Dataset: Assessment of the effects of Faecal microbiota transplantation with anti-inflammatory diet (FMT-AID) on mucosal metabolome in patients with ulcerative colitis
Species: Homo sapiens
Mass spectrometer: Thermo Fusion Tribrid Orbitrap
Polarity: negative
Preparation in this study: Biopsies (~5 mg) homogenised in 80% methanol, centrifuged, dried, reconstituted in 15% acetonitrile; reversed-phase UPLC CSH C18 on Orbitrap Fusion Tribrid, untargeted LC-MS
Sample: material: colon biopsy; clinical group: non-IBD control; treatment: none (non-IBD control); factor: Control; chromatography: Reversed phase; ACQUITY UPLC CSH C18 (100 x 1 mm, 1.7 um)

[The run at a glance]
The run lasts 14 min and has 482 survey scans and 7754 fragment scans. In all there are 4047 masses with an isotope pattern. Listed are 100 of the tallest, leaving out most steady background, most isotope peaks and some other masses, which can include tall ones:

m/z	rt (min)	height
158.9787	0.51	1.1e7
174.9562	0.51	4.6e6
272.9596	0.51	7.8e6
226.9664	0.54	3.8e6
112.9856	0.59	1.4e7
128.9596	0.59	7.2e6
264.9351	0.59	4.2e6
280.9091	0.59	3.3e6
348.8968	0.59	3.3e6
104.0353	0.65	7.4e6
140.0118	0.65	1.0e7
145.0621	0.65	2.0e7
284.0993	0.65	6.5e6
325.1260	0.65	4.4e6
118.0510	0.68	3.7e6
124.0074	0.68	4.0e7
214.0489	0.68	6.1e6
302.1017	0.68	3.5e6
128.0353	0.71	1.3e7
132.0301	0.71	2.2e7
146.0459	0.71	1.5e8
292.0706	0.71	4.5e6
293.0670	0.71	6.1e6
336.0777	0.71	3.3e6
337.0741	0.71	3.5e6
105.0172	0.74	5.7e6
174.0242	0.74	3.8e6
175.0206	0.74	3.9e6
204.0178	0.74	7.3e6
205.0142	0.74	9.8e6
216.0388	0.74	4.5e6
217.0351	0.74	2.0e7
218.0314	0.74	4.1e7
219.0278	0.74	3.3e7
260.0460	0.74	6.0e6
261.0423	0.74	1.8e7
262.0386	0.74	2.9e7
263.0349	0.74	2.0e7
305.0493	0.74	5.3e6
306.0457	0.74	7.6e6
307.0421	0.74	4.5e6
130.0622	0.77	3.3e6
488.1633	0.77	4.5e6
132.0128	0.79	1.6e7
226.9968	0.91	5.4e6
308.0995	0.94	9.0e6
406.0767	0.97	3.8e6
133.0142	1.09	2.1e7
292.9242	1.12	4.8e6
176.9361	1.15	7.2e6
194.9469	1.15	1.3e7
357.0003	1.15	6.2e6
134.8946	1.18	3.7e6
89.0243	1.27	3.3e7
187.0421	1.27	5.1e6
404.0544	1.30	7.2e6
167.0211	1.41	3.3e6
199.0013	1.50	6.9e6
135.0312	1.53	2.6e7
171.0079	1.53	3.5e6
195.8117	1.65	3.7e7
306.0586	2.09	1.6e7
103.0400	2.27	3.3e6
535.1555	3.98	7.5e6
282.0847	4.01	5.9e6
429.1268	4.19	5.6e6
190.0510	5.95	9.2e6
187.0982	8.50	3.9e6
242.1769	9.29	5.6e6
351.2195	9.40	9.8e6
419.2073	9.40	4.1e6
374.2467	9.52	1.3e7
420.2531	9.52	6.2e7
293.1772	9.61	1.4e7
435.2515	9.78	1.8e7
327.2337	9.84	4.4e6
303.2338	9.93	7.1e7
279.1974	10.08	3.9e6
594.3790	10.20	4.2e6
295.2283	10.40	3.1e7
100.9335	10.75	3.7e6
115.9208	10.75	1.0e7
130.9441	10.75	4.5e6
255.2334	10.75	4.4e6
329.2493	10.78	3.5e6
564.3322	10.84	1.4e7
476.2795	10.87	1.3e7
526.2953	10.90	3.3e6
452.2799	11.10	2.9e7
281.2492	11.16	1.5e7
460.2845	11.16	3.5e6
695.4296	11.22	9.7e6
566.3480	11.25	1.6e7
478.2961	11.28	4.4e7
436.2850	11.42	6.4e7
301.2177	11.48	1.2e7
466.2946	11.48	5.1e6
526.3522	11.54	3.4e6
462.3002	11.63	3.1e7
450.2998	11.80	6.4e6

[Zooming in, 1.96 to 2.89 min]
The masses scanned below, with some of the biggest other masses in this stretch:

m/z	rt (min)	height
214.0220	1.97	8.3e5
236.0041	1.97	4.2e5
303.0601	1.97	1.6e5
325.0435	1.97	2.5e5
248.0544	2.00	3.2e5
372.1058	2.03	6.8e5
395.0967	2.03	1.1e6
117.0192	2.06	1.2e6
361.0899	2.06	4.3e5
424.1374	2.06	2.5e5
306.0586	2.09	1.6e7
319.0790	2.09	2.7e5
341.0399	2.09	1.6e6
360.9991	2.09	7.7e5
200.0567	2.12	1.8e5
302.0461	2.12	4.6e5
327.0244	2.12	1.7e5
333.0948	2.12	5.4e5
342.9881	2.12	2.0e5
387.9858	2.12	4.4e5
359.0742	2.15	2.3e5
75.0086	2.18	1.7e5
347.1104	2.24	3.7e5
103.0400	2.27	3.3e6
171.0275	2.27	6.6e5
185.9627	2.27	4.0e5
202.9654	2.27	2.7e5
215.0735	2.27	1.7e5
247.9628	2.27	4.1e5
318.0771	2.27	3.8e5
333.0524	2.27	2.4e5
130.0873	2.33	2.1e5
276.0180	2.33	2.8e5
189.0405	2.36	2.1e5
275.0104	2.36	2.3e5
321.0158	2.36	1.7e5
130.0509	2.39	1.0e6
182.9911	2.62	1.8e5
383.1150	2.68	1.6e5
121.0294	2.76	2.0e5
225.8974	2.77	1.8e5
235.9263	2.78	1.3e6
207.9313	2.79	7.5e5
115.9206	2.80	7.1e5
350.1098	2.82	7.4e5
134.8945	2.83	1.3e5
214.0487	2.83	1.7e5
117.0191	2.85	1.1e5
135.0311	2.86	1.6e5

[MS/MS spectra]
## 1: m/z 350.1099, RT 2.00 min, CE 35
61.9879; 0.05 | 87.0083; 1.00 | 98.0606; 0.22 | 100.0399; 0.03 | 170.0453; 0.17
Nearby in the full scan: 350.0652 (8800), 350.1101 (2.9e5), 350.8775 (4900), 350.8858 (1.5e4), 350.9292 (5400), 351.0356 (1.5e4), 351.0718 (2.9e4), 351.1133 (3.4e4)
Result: Likely formula C13H21NO10 ([M-H]-, ion C13H20NO10-). Class: Organooxygen compounds.
Annotated peaks:
- 87.0083: C3H3O3-
- 98.0606: C5H8NO-
- 170.0453: C7H8NO4-
Ranked candidates for C13H21NO10 [M-H]-:
- N-Acetyl-9-O-acetylneuraminic acid, CC(=O)NC1C(O)CC(O)(C(=O)O)OC1C(O)C(O)COC(C)=O: 47%
- 7-O-Acetyl-N-acetylneuraminic acid, CC(=O)NC1C(O)CC(O)(C(=O)O)OC1C(OC(C)=O)C(O)CO: 10%
- CC(=O)NC(C(O)CC(=O)C(=O)O)C(O)C(O)C(O)COC(C)=O: 5%
- CC(=O)NC1C(O)CC(O)(C(=O)O)OC1C(O)C(CO)OC(C)=O: 4%
- CC(=O)NC1C(OC(C)=O)CC(O)(C(=O)O)OC1C(O)C(O)CO: 3%
- other: 31%

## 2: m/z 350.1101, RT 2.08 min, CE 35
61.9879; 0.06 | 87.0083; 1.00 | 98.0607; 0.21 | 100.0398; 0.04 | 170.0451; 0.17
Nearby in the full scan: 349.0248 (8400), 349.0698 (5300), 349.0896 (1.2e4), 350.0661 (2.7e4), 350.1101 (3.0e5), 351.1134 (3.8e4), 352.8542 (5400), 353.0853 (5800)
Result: Likely formula C13H21NO10 ([M-H]-, ion C13H20NO10-). Class: Organooxygen compounds.
Annotated peaks:
- 87.0083: C3H3O3-
- 98.0607: C5H8NO-
- 170.0451: C7H8NO4-
Ranked candidates for C13H21NO10 [M-H]-:
- N-Acetyl-9-O-acetylneuraminic acid, CC(=O)NC1C(O)CC(O)(C(=O)O)OC1C(O)C(O)COC(C)=O: 47%
- 7-O-Acetyl-N-acetylneuraminic acid, CC(=O)NC1C(O)CC(O)(C(=O)O)OC1C(OC(C)=O)C(O)CO: 10%
- CC(=O)NC(C(O)CC(=O)C(=O)O)C(O)C(O)C(O)COC(C)=O: 5%
- CC(=O)NC1C(O)CC(O)(C(=O)O)OC1C(O)C(CO)OC(C)=O: 4%
- CC(=O)NC1C(OC(C)=O)CC(O)(C(=O)O)OC1C(O)C(O)CO: 3%
- other: 31%

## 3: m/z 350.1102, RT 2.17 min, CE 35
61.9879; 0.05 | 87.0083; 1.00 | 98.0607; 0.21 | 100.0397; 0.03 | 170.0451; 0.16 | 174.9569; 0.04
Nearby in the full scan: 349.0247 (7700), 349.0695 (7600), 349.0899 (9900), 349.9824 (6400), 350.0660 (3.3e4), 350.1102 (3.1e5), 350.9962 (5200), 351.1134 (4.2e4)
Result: Likely formula C13H21NO10 ([M-H]-, ion C13H20NO10-). Class: Organooxygen compounds.
Annotated peaks:
- 87.0083: C3H3O3-
- 98.0607: C5H8NO-
- 170.0451: C7H8NO4-
Ranked candidates for C13H21NO10 [M-H]-:
- N-Acetyl-9-O-acetylneuraminic acid, CC(=O)NC1C(O)CC(O)(C(=O)O)OC1C(O)C(O)COC(C)=O: 47%
- 7-O-Acetyl-N-acetylneuraminic acid, CC(=O)NC1C(O)CC(O)(C(=O)O)OC1C(OC(C)=O)C(O)CO: 10%
- CC(=O)NC(C(O)CC(=O)C(=O)O)C(O)C(O)C(O)COC(C)=O: 5%
- CC(=O)NC1C(O)CC(O)(C(=O)O)OC1C(O)C(CO)OC(C)=O: 4%
- CC(=O)NC1C(OC(C)=O)CC(O)(C(=O)O)OC1C(O)C(O)CO: 3%
- other: 31%

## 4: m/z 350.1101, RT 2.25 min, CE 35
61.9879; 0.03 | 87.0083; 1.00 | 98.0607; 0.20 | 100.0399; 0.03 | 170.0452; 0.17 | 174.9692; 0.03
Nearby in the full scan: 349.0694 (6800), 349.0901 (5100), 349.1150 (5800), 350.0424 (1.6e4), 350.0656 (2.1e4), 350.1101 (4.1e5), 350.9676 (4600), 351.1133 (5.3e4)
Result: Likely formula C13H21NO10 ([M-H]-, ion C13H20NO10-). Class: Organooxygen compounds.
Annotated peaks:
- 87.0083: C3H3O3-
- 98.0607: C5H8NO-
- 170.0452: C7H8NO4-
Ranked candidates for C13H21NO10 [M-H]-:
- N-Acetyl-9-O-acetylneuraminic acid, CC(=O)NC1C(O)CC(O)(C(=O)O)OC1C(O)C(O)COC(C)=O: 47%
- 7-O-Acetyl-N-acetylneuraminic acid, CC(=O)NC1C(O)CC(O)(C(=O)O)OC1C(OC(C)=O)C(O)CO: 10%
- CC(=O)NC(C(O)CC(=O)C(=O)O)C(O)C(O)C(O)COC(C)=O: 5%
- CC(=O)NC1C(O)CC(O)(C(=O)O)OC1C(O)C(CO)OC(C)=O: 4%
- CC(=O)NC1C(OC(C)=O)CC(O)(C(=O)O)OC1C(O)C(O)CO: 3%
- other: 31%

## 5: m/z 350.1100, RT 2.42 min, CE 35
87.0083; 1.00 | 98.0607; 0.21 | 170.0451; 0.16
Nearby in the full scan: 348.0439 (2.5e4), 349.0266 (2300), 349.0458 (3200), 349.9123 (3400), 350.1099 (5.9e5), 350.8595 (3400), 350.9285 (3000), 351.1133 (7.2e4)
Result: Likely formula C13H21NO10 ([M-H]-, ion C13H20NO10-). Class: Organooxygen compounds.
Annotated peaks:
- 87.0083: C3H3O3-
- 98.0607: C5H8NO-
- 170.0451: C7H8NO4-
Ranked candidates for C13H21NO10 [M-H]-:
- N-Acetyl-9-O-acetylneuraminic acid, CC(=O)NC1C(O)CC(O)(C(=O)O)OC1C(O)C(O)COC(C)=O: 47%
- 7-O-Acetyl-N-acetylneuraminic acid, CC(=O)NC1C(O)CC(O)(C(=O)O)OC1C(OC(C)=O)C(O)CO: 10%
- CC(=O)NC(C(O)CC(=O)C(=O)O)C(O)C(O)C(O)COC(C)=O: 5%
- CC(=O)NC1C(O)CC(O)(C(=O)O)OC1C(O)C(CO)OC(C)=O: 4%
- CC(=O)NC1C(OC(C)=O)CC(O)(C(=O)O)OC1C(O)C(O)CO: 3%
- other: 31%

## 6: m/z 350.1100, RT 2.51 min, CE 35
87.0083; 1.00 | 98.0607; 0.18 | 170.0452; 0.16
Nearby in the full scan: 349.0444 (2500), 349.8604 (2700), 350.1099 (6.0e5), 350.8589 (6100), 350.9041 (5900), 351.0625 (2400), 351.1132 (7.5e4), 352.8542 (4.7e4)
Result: Likely formula C13H21NO10 ([M-H]-, ion C13H20NO10-). Class: Organooxygen compounds.
Annotated peaks:
- 87.0083: C3H3O3-
- 98.0607: C5H8NO-
- 170.0452: C7H8NO4-
Ranked candidates for C13H21NO10 [M-H]-:
- N-Acetyl-9-O-acetylneuraminic acid, CC(=O)NC1C(O)CC(O)(C(=O)O)OC1C(O)C(O)COC(C)=O: 47%
- 7-O-Acetyl-N-acetylneuraminic acid, CC(=O)NC1C(O)CC(O)(C(=O)O)OC1C(OC(C)=O)C(O)CO: 10%
- CC(=O)NC(C(O)CC(=O)C(=O)O)C(O)C(O)C(O)COC(C)=O: 5%
- CC(=O)NC1C(O)CC(O)(C(=O)O)OC1C(O)C(CO)OC(C)=O: 4%
- CC(=O)NC1C(OC(C)=O)CC(O)(C(=O)O)OC1C(O)C(O)CO: 3%
- other: 31%

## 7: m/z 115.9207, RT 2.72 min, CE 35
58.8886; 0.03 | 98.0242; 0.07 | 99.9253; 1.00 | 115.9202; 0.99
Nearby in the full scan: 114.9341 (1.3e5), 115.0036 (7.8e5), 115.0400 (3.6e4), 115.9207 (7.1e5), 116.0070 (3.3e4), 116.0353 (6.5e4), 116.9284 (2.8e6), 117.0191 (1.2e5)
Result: Reads as inorganic or metal-containing ion.

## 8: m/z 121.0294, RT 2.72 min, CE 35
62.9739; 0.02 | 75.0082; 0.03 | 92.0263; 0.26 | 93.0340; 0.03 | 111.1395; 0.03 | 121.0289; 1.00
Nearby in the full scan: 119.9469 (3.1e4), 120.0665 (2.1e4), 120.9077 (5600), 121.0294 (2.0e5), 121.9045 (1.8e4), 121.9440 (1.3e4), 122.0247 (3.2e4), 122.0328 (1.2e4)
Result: [M-H]- of C7H6O2; a weak lead is 4-hydroxybenzaldehyde, O=Cc1ccc(O)cc1 or something close to it. Class: Organooxygen compounds.
Annotated peaks:
- 92.0263: C6H4O-•
- 93.0340: C6H5O-
- 121.0289: precursor
Ranked candidates for C7H6O2 [M-H]-:
- 4-hydroxybenzaldehyde, O=Cc1ccc(O)cc1: 49%
- 3-Hydroxybenzaldehyde, O=Cc1cccc(O)c1: 18%
- 3-(hydroxymethylidene)cyclopenta-1,4-diene-1-carbaldehyde, O=CC1=CC(=CO)C=C1: 4%
- other: 29%

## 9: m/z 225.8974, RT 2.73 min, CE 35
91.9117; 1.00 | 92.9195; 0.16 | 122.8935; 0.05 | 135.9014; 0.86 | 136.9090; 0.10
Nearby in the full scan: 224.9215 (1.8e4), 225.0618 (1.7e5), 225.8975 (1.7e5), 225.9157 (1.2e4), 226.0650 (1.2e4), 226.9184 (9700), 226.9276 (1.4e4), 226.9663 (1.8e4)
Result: Reads as inorganic or metal-containing ion.

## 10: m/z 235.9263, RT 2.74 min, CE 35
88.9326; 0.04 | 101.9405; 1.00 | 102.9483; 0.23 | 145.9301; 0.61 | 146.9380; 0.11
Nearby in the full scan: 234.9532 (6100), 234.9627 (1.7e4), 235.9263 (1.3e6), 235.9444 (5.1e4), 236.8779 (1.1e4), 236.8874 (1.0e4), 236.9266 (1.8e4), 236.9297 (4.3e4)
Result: Reads as inorganic or metal-containing ion.

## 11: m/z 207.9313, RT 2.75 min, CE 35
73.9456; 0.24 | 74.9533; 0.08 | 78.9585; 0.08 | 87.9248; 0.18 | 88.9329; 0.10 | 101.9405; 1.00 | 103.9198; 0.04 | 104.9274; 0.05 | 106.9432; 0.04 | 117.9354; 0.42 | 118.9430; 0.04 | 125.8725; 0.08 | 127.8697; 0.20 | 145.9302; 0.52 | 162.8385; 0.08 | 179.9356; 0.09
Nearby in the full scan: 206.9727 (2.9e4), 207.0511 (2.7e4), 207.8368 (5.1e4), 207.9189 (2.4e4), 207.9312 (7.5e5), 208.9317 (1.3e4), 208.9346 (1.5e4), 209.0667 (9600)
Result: Reads as inorganic or metal-containing ion.

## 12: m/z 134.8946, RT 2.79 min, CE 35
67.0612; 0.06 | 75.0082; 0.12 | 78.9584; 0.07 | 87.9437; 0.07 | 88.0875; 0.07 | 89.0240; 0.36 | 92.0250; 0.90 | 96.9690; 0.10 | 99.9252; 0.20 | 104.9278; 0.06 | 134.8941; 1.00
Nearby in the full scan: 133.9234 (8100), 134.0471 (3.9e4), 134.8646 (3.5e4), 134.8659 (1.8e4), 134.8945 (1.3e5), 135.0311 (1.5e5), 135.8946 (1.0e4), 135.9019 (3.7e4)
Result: Not annotated. The spectrum may be mixed.

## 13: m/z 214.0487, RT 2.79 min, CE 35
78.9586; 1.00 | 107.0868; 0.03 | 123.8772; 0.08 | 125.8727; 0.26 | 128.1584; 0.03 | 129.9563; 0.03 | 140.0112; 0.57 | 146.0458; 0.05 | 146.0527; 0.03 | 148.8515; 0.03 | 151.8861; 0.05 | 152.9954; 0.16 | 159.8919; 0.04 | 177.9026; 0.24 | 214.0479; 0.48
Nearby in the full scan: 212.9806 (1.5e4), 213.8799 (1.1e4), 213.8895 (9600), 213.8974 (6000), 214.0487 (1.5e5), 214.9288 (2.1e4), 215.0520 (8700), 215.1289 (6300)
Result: Ranked ion formulas (unconfirmed): C5H13NO6P- 0.96. Top candidate: [M-H]- of C5H14NO6P. Under C5H13NO6P-: peaks explained: 152.9954 C3H6O5P-, 140.0112 C2H7NO4P-, 78.9586 O3P-.

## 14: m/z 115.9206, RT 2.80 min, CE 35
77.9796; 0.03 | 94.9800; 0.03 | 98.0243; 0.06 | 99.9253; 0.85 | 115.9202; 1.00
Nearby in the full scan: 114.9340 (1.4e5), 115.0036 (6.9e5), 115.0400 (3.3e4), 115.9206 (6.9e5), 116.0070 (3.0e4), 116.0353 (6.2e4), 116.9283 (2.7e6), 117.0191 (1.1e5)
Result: Reads as inorganic or metal-containing ion.

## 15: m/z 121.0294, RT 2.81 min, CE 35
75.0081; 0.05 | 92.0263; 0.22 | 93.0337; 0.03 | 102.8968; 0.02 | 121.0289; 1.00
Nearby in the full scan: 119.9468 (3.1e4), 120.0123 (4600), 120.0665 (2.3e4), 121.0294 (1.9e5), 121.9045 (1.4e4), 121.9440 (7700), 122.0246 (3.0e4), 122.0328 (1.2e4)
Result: [M-H]- of C7H6O2; a weak lead is 4-hydroxybenzaldehyde, O=Cc1ccc(O)cc1 or something close to it. Class: Organooxygen compounds.
Annotated peaks:
- 92.0263: C6H4O-•
- 93.0337: C6H5O-
- 121.0289: precursor
Ranked candidates for C7H6O2 [M-H]-:
- 4-hydroxybenzaldehyde, O=Cc1ccc(O)cc1: 50%
- 3-Hydroxybenzaldehyde, O=Cc1cccc(O)c1: 18%
- 3-(hydroxymethylidene)cyclopenta-1,4-diene-1-carbaldehyde, O=CC1=CC(=CO)C=C1: 4%
- other: 28%

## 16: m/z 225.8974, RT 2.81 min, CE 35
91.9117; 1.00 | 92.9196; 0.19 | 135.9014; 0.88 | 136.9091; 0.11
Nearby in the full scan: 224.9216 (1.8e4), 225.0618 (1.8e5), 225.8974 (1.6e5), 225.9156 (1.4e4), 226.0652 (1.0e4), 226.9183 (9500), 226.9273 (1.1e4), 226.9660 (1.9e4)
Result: Reads as inorganic or metal-containing ion.

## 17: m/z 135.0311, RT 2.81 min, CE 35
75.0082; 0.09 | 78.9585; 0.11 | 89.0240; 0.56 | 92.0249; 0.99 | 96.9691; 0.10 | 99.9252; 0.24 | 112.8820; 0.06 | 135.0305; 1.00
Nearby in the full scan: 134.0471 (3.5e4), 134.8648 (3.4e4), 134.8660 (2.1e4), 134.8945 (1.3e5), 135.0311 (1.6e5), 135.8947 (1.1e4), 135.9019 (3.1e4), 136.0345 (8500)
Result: Ion formula C5H3N4O-; adduct and structure open. This scan alone may not settle the call. The spectrum may be mixed.

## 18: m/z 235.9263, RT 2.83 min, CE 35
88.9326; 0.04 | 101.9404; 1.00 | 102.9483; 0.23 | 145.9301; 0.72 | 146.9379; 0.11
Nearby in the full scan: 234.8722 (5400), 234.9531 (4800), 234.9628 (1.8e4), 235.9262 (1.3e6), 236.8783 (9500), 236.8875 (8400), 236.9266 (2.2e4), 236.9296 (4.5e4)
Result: Reads as inorganic or metal-containing ion.

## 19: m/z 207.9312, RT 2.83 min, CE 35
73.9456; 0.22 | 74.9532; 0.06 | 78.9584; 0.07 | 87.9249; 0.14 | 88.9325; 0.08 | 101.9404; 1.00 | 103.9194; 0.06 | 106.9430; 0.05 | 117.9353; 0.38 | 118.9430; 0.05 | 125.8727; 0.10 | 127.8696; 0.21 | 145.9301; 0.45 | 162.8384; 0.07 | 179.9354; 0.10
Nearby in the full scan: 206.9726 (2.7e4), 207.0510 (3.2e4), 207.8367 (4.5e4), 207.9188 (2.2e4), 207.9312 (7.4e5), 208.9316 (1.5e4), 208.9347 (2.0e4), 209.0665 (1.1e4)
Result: Reads as inorganic or metal-containing ion.

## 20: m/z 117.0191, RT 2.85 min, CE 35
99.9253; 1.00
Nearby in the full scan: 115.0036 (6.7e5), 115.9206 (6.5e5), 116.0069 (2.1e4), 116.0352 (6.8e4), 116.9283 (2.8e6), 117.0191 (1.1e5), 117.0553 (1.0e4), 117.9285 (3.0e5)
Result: Ion formula C4H5O4-; adduct and structure open. The spectrum may be mixed.

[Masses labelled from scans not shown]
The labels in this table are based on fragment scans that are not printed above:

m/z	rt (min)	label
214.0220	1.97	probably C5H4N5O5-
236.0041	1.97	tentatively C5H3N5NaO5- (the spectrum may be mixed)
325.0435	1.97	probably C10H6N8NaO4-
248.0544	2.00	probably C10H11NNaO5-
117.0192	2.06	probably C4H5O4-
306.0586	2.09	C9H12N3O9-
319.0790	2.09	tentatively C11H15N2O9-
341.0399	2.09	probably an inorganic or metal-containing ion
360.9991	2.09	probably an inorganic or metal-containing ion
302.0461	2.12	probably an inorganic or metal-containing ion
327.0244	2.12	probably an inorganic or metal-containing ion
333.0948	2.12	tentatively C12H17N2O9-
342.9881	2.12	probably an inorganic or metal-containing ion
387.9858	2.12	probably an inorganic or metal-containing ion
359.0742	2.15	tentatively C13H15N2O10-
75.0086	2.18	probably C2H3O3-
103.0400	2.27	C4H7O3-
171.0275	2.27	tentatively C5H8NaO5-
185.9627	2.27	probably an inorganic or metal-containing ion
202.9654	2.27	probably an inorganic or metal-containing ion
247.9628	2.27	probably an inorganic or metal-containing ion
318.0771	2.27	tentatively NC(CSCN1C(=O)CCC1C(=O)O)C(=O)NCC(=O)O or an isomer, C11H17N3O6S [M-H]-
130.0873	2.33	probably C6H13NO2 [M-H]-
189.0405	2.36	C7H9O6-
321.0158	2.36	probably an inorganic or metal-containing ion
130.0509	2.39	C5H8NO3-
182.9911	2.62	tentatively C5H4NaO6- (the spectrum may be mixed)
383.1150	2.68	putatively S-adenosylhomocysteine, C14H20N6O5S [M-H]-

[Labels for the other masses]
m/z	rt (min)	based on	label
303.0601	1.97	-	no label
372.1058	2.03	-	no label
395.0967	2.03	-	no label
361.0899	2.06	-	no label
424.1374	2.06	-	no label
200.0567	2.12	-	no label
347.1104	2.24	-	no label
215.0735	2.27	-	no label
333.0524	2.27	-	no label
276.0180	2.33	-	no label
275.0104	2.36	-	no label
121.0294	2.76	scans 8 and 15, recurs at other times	tentatively 4-hydroxybenzaldehyde or an isomer, C7H6O2 [M-H]- (perhaps background, or a peak's tail)
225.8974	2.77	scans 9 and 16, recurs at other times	probably an inorganic or metal-containing ion (perhaps background, or a peak's tail)
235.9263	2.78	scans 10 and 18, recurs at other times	probably an inorganic or metal-containing ion (perhaps background, or a peak's tail)
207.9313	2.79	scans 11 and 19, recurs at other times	probably an inorganic or metal-containing ion (perhaps background, or a peak's tail)
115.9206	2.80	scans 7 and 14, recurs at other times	probably an inorganic or metal-containing ion (perhaps background, or a peak's tail)
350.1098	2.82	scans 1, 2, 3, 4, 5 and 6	probably C13H21NO10 [M-H]-
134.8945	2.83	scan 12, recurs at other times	no label (perhaps background, or a peak's tail)
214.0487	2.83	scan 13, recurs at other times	no label (perhaps background, or a peak's tail)
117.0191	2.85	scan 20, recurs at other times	probably C4H5O4- (the spectrum may be mixed) (perhaps background, or a peak's tail)
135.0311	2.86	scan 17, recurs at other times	probably C5H3N4O- (the spectrum may be mixed) (perhaps background, or a peak's tail)